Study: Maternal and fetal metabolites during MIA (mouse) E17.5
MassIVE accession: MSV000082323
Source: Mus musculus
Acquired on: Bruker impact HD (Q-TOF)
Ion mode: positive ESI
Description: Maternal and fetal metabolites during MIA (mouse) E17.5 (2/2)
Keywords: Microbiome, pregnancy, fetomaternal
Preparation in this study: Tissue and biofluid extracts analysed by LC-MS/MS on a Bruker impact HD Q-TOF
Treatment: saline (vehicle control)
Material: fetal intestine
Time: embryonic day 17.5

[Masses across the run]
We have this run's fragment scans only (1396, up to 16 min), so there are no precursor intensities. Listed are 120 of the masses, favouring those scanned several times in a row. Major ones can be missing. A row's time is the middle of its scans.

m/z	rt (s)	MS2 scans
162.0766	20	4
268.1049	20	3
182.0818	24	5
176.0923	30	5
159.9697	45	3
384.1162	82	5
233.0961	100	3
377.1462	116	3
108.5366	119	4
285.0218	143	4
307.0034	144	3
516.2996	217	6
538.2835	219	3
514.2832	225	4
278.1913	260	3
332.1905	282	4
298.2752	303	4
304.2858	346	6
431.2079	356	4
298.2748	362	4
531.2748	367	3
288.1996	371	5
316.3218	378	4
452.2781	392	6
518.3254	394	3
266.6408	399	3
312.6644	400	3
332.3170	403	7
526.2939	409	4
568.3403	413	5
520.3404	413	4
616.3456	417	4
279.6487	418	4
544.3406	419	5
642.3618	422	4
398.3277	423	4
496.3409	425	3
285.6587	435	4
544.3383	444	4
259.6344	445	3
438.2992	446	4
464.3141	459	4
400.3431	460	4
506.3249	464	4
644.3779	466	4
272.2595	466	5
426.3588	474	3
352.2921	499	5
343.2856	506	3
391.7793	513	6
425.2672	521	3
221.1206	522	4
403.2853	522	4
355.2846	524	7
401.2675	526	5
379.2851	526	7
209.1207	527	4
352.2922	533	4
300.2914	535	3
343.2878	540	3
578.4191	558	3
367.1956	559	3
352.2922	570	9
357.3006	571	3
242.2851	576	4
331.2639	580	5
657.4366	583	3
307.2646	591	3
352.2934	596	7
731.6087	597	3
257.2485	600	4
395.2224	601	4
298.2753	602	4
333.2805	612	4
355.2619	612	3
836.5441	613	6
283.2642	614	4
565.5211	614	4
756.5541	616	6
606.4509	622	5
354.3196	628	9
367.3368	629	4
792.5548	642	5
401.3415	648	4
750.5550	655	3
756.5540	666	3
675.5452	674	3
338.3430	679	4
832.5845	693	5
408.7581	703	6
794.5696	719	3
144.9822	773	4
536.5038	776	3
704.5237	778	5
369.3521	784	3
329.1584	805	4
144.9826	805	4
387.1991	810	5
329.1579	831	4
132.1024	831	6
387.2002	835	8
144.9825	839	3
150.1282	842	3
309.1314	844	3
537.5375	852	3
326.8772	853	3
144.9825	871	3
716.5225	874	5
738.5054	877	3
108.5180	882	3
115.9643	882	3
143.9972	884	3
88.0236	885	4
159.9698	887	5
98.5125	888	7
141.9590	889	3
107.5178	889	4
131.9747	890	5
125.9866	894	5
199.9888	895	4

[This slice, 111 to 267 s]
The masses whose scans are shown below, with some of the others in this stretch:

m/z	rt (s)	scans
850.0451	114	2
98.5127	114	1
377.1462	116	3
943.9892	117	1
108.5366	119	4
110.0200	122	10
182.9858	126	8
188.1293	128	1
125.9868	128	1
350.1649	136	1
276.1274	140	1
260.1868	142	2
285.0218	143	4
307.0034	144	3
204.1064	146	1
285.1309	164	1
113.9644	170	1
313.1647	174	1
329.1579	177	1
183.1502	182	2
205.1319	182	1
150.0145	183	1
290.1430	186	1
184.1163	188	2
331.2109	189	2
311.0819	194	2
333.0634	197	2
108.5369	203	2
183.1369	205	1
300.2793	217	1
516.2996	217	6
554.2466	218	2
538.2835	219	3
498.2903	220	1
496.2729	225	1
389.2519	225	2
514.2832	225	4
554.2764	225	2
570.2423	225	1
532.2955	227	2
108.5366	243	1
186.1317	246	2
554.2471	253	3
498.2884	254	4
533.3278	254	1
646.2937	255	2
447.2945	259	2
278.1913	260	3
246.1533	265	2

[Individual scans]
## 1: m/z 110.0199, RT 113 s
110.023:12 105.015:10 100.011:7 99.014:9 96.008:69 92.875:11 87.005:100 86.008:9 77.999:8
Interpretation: Reads as inorganic or metal-containing ion. This scan alone may not settle the call.

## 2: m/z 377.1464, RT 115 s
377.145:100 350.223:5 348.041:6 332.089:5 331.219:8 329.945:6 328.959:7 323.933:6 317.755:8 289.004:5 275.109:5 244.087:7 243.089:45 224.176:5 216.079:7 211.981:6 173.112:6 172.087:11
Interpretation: [M+H]+ of C17H20N4O6; best candidate, uncertain: Riboflavin, Cc1cc2nc3c(=O)[nH]c(=O)nc-3n(CC(O)C(O)C(O)CO)c2cc1C.

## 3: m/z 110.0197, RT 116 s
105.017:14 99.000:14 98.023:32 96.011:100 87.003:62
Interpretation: Reads as inorganic or metal-containing ion. This scan alone may not settle the call.

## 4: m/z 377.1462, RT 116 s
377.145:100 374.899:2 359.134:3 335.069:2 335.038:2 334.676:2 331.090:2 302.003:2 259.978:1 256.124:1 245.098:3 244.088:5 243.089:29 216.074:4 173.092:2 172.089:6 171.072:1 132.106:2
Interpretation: [M+H]+ of C17H20N4O6; best candidate, uncertain: Riboflavin, Cc1cc2nc3c(=O)[nH]c(=O)nc-3n(CC(O)C(O)C(O)CO)c2cc1C.
Possible structures for C17H20N4O6 [M+H]+ (probability): Riboflavin, Cc1cc2nc3c(=O)[nH]c(=O)nc-3n(CC(O)C(O)C(O)CO)c2cc1C, p=56% | Cc1ccc2c(nc3c(=O)[nH]c(=O)nc-3n2CC(O)C(O)C(O)CO)c1C, p=8% | Cc1ccc2nc3c(=O)[nH]c(=O)nc-3n(CC(O)C(O)C(O)CO)c2c1C, p=4% | not listed, p=32%
Peak assignments: 377.145 C17H21N4O6+ (precursor) | 359.134 C17H19N4O5+ (loss of H2O) | 244.088 C16H10N3+ | 243.089 C12H11N4O2+ | 216.074 C8H12N2O5+• | 172.089 C12H12O+•

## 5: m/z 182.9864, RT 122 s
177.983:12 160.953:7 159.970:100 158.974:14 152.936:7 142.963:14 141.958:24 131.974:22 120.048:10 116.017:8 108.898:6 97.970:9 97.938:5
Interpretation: Reads as inorganic or metal-containing ion.

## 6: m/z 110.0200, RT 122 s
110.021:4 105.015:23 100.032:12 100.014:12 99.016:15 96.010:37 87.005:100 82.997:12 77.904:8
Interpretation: Reads as inorganic or metal-containing ion. This scan alone may not settle the call.

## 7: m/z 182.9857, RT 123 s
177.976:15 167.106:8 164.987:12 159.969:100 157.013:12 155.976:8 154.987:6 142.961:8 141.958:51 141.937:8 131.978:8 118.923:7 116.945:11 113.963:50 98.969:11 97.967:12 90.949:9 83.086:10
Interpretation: Reads as inorganic or metal-containing ion.

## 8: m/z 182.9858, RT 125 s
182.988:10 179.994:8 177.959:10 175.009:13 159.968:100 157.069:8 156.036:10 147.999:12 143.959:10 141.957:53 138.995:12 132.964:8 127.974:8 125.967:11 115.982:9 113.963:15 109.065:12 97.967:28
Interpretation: Reads as inorganic or metal-containing ion.

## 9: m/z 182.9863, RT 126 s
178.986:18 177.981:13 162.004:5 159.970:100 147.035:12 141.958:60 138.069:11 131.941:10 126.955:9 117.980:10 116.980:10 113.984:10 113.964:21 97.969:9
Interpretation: Reads as inorganic or metal-containing ion.

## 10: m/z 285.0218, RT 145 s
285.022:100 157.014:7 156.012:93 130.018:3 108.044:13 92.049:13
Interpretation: [M+H]+ of Sulfachloropyridazine (C10H9ClN4O2S); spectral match. c1(Cl)ccc(NS(=O)(=O)c2ccc(N)cc2)nn1 The isomer Sulfaclozine (Nc1ccc(S(=O)(=O)Nc2cncc(Cl)n2)cc1) fits about as well.
Peak assignments: 285.022 C10H10ClN4O2S+ (precursor) | 156.012 C6H6NO2S+ | 108.044 C6H6NO+ | 92.049 C6H6N+

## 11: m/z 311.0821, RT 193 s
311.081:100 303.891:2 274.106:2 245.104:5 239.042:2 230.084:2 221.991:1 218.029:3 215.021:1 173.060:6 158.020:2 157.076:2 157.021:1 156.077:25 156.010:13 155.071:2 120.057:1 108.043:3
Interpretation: Formula C12H14N4O4S, ion [M+H]+. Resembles Sulfadimethoxine (COc1cc(NS(=O)(=O)c2ccc(N)cc2)nc(OC)n1) but not peak for peak; possibly an isomer. Ambiguous: Sulfadoxine (COc1ncnc(NS(=O)(=O)c2ccc(N)cc2)c1OC) fits too.
Peak assignments: 311.081 C12H15N4O4S+ (precursor) | 245.104 C12H13N4O2+ (loss of H2O2S) | 156.077 C6H10N3O2+ | 156.010 C4H4N4OS+• | 155.071 C8H11O3+

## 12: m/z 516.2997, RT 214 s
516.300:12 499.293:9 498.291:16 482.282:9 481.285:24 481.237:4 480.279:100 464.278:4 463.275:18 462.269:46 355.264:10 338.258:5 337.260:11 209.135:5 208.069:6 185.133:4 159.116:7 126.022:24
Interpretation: C26H45NO7S, [M+H]+: taurohyocholic acid or an isomer (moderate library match). CC(CCC(=O)NCCS(=O)(=O)O)C1CCC2C3C(O)C(O)C4CC(O)CCC4(C)C3CCC12C.
Peak assignments: 516.300 C26H46NO7S+ (precursor) | 498.291 C26H44NO6S+ (loss of H2O) | 480.279 C26H42NO5S+ (loss of 2 H2O) | 462.269 C26H40NO4S+ (loss of 3 H2O) | 355.264 C24H35O2+ | 126.022 C2H8NO3S+

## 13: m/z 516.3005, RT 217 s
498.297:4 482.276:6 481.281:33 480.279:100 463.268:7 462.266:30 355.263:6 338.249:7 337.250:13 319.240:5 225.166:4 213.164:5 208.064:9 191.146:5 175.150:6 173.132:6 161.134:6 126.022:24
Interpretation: taurohyocholic acid, CC(CCC(=O)NCCS(=O)(=O)O)C1CCC2C3C(O)C(O)C4CC(O)CCC4(C)C3CCC12C or a close isomer (C26H45NO7S, [M+H]+).
Possible structures for C26H45NO7S [M+H]+ (probability): taurohyocholic acid, CC(CCC(=O)NCCS(=O)(=O)O)C1CCC2C3C(O)C(O)C4CC(O)CCC4(C)C3CCC12C, p=28% | CC(CCC(=O)NCCS(=O)(=O)O)C1CCC2C3CC(O)C4CC(O)CCC4(C)C3CC(O)C12C, p=7% | CC(CCC(=O)NCCS(=O)(=O)O)C1CCC2C3(O)CCC4CC(O)CCC4(C)C3CC(O)C12C, p=5% | not listed, p=60%
Peak assignments: 480.279 C26H42NO5S+ (loss of 2 H2O) | 462.266 C26H40NO4S+ (loss of 3 H2O) | 355.263 C24H35O2+ | 338.249 C23H32NO+ | 213.164 C16H21+ | 208.064 C7H14NO4S+ | 191.146 C10H23OS+ | 173.132 C13H17+ | 161.134 C12H17+ | 126.022 C2H8NO3S+

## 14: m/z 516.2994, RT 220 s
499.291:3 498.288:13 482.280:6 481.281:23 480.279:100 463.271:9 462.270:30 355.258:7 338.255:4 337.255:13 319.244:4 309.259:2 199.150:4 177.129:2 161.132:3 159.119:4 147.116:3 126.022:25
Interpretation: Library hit: taurohyocholic acid; C26H45NO7S; [M+H]+; CC(CCC(=O)NCCS(=O)(=O)O)C1CCC2C3C(O)C(O)C4CC(O)CCC4(C)C3CCC12C.
Peak assignments: 498.288 C26H44NO6S+ (loss of H2O) | 480.279 C26H42NO5S+ (loss of 2 H2O) | 462.270 C26H40NO4S+ (loss of 3 H2O) | 338.255 C16H36NO6+ | 337.255 C21H37OS+ | 126.022 C2H8NO3S+

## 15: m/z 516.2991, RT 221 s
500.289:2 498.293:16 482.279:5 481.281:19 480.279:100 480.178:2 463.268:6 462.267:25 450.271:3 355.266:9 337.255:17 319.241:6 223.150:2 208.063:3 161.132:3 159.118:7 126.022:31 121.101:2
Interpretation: Level 3: C26H45NO7S | [M+H]+ | taurohyocholic acid or isomer | CC(CCC(=O)NCCS(=O)(=O)O)C1CCC2C3C(O)C(O)C4CC(O)CCC4(C)C3CCC12C.
Peak assignments: 480.279 C26H42NO5S+ (loss of 2 H2O) | 462.267 C26H40NO4S+ (loss of 3 H2O) | 319.241 C24H31+ | 126.022 C2H8NO3S+

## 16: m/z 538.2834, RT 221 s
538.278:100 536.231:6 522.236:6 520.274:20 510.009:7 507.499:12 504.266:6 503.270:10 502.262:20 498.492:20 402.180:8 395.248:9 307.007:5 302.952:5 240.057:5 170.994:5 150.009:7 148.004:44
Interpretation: Comes out with scan 13, and the two masses fit one molecule, C26H45NO7S, as [M+H]+ there and [M+Na]+ here. From this scan alone: Precursor loses H2O to 520.274, 2 H2O to 502.262.

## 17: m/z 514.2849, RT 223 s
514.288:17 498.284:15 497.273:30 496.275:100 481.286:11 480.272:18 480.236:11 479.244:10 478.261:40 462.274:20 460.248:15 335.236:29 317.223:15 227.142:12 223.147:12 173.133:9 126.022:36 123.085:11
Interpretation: Ion C26H44NO7S+, likely [M+H]+ of C26H43NO7S; structure open. Likely class: Steroids and steroid derivatives.
Possible structures for C26H43NO7S [M+H]+ (probability): CC(CCC(=O)NCCS(=O)(=O)O)C1CCC2C3C(=O)C(O)C4CC(O)CCC4(C)C3CCC12C (in silico), p=11% | 7-oxo-taurodeoxycholate, CC(CCC(=O)NCCS(=O)(=O)O)C1CCC2C3C(=O)CC4CC(O)CCC4(C)C3CC(O)C12C, p=9% | not listed, p=80%
Peak assignments: 514.288 C26H44NO7S+ (precursor) | 496.275 C26H42NO6S+ (loss of H2O) | 479.244 C26H39O6S+ (loss of H2O + NH3) | 478.261 C26H40NO5S+ (loss of 2 H2O) | 460.248 C23H40O7S+• | 335.236 C24H31O+ | 227.142 C16H19O+ | 223.147 C17H19+ | 173.133 C13H17+ | 126.022 C2H8NO3S+

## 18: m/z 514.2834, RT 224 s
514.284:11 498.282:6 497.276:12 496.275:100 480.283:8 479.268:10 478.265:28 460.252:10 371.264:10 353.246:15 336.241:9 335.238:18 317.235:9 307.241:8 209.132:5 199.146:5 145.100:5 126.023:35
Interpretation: Ion C26H44NO7S+, likely [M+H]+ of C26H43NO7S; structure open.
Possible structures for C26H43NO7S [M+H]+ (probability): CC(CCC(=O)NCCS(=O)(=O)O)C1CCC2C3C(=O)C(O)C4CC(O)CCC4(C)C3CCC12C (in silico), p=11% | 7-oxo-taurodeoxycholate, CC(CCC(=O)NCCS(=O)(=O)O)C1CCC2C3C(=O)CC4CC(O)CCC4(C)C3CC(O)C12C, p=9% | not listed, p=80%
Peak assignments: 514.284 C26H44NO7S+ (precursor) | 496.275 C26H42NO6S+ (loss of H2O) | 478.265 C26H40NO5S+ (loss of 2 H2O) | 460.252 C26H38NO4S+ (loss of 3 H2O) | 371.264 C21H39O3S+ | 353.246 C24H33O2+ | 335.238 C24H31O+ | 209.132 C16H17+ | 126.023 C2H8NO3S+

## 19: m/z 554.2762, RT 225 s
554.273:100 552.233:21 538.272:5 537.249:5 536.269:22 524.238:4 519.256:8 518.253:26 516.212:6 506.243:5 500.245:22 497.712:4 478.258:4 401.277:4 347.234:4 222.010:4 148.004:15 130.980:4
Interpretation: Ion C26H45NNaO8S+, likely [M+Na]+ of C26H45NO8S; structure open. Likely class: Steroids and steroid derivatives.
Peak assignments: 554.273 C26H45NNaO8S+ (precursor) | 537.249 C26H42NaO8S+ (loss of NH3) | 536.269 C26H43NNaO7S+ (loss of H2O) | 130.980 C4H3O3S+

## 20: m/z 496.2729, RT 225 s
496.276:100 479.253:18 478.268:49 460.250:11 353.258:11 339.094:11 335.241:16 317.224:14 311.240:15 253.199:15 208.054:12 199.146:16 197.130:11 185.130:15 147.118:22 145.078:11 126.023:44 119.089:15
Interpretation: The ion is C26H42NO6S+. This scan alone may not settle the call.

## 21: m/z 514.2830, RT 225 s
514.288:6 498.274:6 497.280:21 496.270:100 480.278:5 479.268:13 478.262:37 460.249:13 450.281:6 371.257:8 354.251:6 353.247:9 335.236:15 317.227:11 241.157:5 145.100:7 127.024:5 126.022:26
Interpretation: Ion C26H44NO7S+, likely [M+H]+ of C26H43NO7S; structure open.
Possible structures for C26H43NO7S [M+H]+ (probability): CC(CCC(=O)NCCS(=O)(=O)O)C1CCC2C3C(=O)C(O)C4CC(O)CCC4(C)C3CCC12C (in silico), p=11% | 7-oxo-taurodeoxycholate, CC(CCC(=O)NCCS(=O)(=O)O)C1CCC2C3C(=O)CC4CC(O)CCC4(C)C3CC(O)C12C, p=9% | not listed, p=80%
Peak assignments: 514.288 C26H44NO7S+ (precursor) | 497.280 C26H43NO6S+• | 478.262 C26H40NO5S+ (loss of 2 H2O) | 460.249 C23H40O7S+• | 371.257 C24H35O3+ | 354.251 C16H36NO7+ | 353.247 C24H33O2+ | 317.227 C24H29+ | 126.022 C2H8NO3S+

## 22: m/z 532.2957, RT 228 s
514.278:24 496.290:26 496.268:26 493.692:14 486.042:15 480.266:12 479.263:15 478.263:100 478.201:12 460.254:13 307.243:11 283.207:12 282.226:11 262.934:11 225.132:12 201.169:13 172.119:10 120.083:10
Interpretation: Appears at about the same time as scan 19, and the two masses fit one molecule, C26H45NO8S, as [M+Na]+ there and [M+H]+ here. So this ion is probably C26H46NO8S+.

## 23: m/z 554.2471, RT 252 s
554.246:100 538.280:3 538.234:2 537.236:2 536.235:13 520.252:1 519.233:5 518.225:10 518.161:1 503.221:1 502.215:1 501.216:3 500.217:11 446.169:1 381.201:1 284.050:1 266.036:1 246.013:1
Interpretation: Precursor loses H2O to 536.235, 2 H2O to 518.225, 3 H2O to 500.217. Ranked ion formulas (unconfirmed): C27H35F3N3O6+, score 0.11.

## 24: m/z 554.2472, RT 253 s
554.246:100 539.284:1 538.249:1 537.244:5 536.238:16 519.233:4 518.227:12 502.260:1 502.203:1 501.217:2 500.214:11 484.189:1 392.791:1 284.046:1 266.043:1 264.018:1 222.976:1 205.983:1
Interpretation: Precursor loses H2O to 536.238, 2 H2O to 518.227, 3 H2O to 500.214.

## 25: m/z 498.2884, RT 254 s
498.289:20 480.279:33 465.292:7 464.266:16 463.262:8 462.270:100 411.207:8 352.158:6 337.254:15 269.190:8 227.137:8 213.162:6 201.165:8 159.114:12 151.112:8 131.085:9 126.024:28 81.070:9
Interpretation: The ion is C26H44NO6S+. May be an in-source fragment.
Peak assignments: 498.289 C26H44NO6S+ (precursor) | 480.279 C26H42NO5S+ (loss of H2O) | 462.270 C26H40NO4S+ (loss of 2 H2O) | 352.158 C18H26NO4S+ | 337.254 C24H33O+ | 269.190 C19H25O+ | 151.112 C10H15O+ | 131.085 C10H11+ | 81.070 C6H9+

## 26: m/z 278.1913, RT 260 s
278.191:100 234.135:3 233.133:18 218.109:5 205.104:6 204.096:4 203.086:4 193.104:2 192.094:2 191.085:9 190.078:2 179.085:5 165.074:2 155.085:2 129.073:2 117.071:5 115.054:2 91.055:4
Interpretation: The ion is C20H24N+. This scan alone may not settle the call.

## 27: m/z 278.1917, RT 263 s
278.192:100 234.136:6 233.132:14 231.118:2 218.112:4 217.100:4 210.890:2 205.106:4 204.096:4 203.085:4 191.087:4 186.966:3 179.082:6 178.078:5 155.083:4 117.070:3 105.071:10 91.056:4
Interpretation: The ion is C20H24N+.

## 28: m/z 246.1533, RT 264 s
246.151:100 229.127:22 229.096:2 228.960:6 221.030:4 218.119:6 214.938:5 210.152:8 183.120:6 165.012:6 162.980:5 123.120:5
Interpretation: Tentative composition C12H24NO2S+. This scan alone may not settle the call.

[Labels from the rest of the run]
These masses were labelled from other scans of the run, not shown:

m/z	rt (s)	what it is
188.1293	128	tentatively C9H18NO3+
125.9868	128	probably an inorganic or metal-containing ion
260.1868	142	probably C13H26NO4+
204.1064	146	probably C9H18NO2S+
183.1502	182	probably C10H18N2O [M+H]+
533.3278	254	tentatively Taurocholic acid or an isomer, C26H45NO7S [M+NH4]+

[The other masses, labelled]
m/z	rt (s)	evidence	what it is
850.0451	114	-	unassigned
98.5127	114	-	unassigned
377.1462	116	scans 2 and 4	tentatively Riboflavin, C17H20N4O6 [M+H]+
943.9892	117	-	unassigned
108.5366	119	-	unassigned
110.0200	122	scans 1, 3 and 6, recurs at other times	probably an inorganic or metal-containing ion (perhaps background, or a peak's tail)
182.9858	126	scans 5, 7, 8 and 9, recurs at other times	probably an inorganic or metal-containing ion (perhaps background, or a peak's tail)
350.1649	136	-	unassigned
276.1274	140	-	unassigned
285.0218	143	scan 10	putatively Sulfachloropyridazine or an isomer, C10H9ClN4O2S [M+H]+, often an added standard
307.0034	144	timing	probably [M+Na]+ of the molecule that gives 285.0218 (putatively Sulfachloropyridazine or an isomer), often an added standard
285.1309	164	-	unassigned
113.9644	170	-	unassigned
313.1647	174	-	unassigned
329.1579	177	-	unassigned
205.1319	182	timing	probably [M+Na]+ of the molecule that gives 183.1502 (C10H18N2O)
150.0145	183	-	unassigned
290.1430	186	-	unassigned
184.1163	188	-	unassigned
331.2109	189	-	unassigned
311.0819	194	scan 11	tentatively Sulfadimethoxine or an isomer, C12H14N4O4S [M+H]+, often an added standard
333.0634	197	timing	probably [M+Na]+ of the molecule that gives 311.0819 (tentatively Sulfadimethoxine or an isomer), often an added standard
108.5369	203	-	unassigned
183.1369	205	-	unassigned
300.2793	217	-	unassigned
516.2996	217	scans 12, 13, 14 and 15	taurohyocholic acid or an isomer, C26H45NO7S [M+H]+
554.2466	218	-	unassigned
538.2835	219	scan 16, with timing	probably [M+Na]+ of the molecule that gives 516.2996 (taurohyocholic acid or an isomer)
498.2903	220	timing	probably [M+H-H2O]+ of the molecule that gives 516.2996 (taurohyocholic acid or an isomer)
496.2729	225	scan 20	probably C26H42NO6S+
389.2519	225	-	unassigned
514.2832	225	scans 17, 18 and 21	probably C26H43NO7S [M+H]+
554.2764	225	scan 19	probably C26H45NO8S [M+Na]+
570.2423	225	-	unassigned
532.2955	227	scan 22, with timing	probably [M+H]+ of the molecule that gives 554.2764 (C26H45NO8S)
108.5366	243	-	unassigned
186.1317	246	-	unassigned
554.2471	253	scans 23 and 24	unassigned
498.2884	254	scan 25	C26H44NO6S+
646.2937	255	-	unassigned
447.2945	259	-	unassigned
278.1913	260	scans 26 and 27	probably C20H24N+
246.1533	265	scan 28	tentatively C12H24NO2S+

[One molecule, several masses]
- At 143 s, 2 masses probably come from one molecule, putatively Sulfachloropyridazine or an isomer (C10H9ClN4O2S), often an added standard: 285.0218 [M+H]+ and 307.0034 [M+Na]+.
- At 182 s, 2 masses probably come from one molecule, C10H18N2O: 183.1502 [M+H]+ and 205.1319 [M+Na]+.
- At 194 s, 2 masses probably come from one molecule, tentatively Sulfadimethoxine or an isomer (C12H14N4O4S), often an added standard: 311.0819 [M+H]+ and 333.0634 [M+Na]+.
- At 217 s, 3 masses probably come from one molecule, taurohyocholic acid or an isomer (C26H45NO7S): 516.2996 [M+H]+, 538.2835 [M+Na]+ and 498.2903 [M+H-H2O]+.
- At 225 s, 2 masses probably come from one molecule, C26H45NO8S: 554.2764 [M+Na]+ and 532.2955 [M+H]+.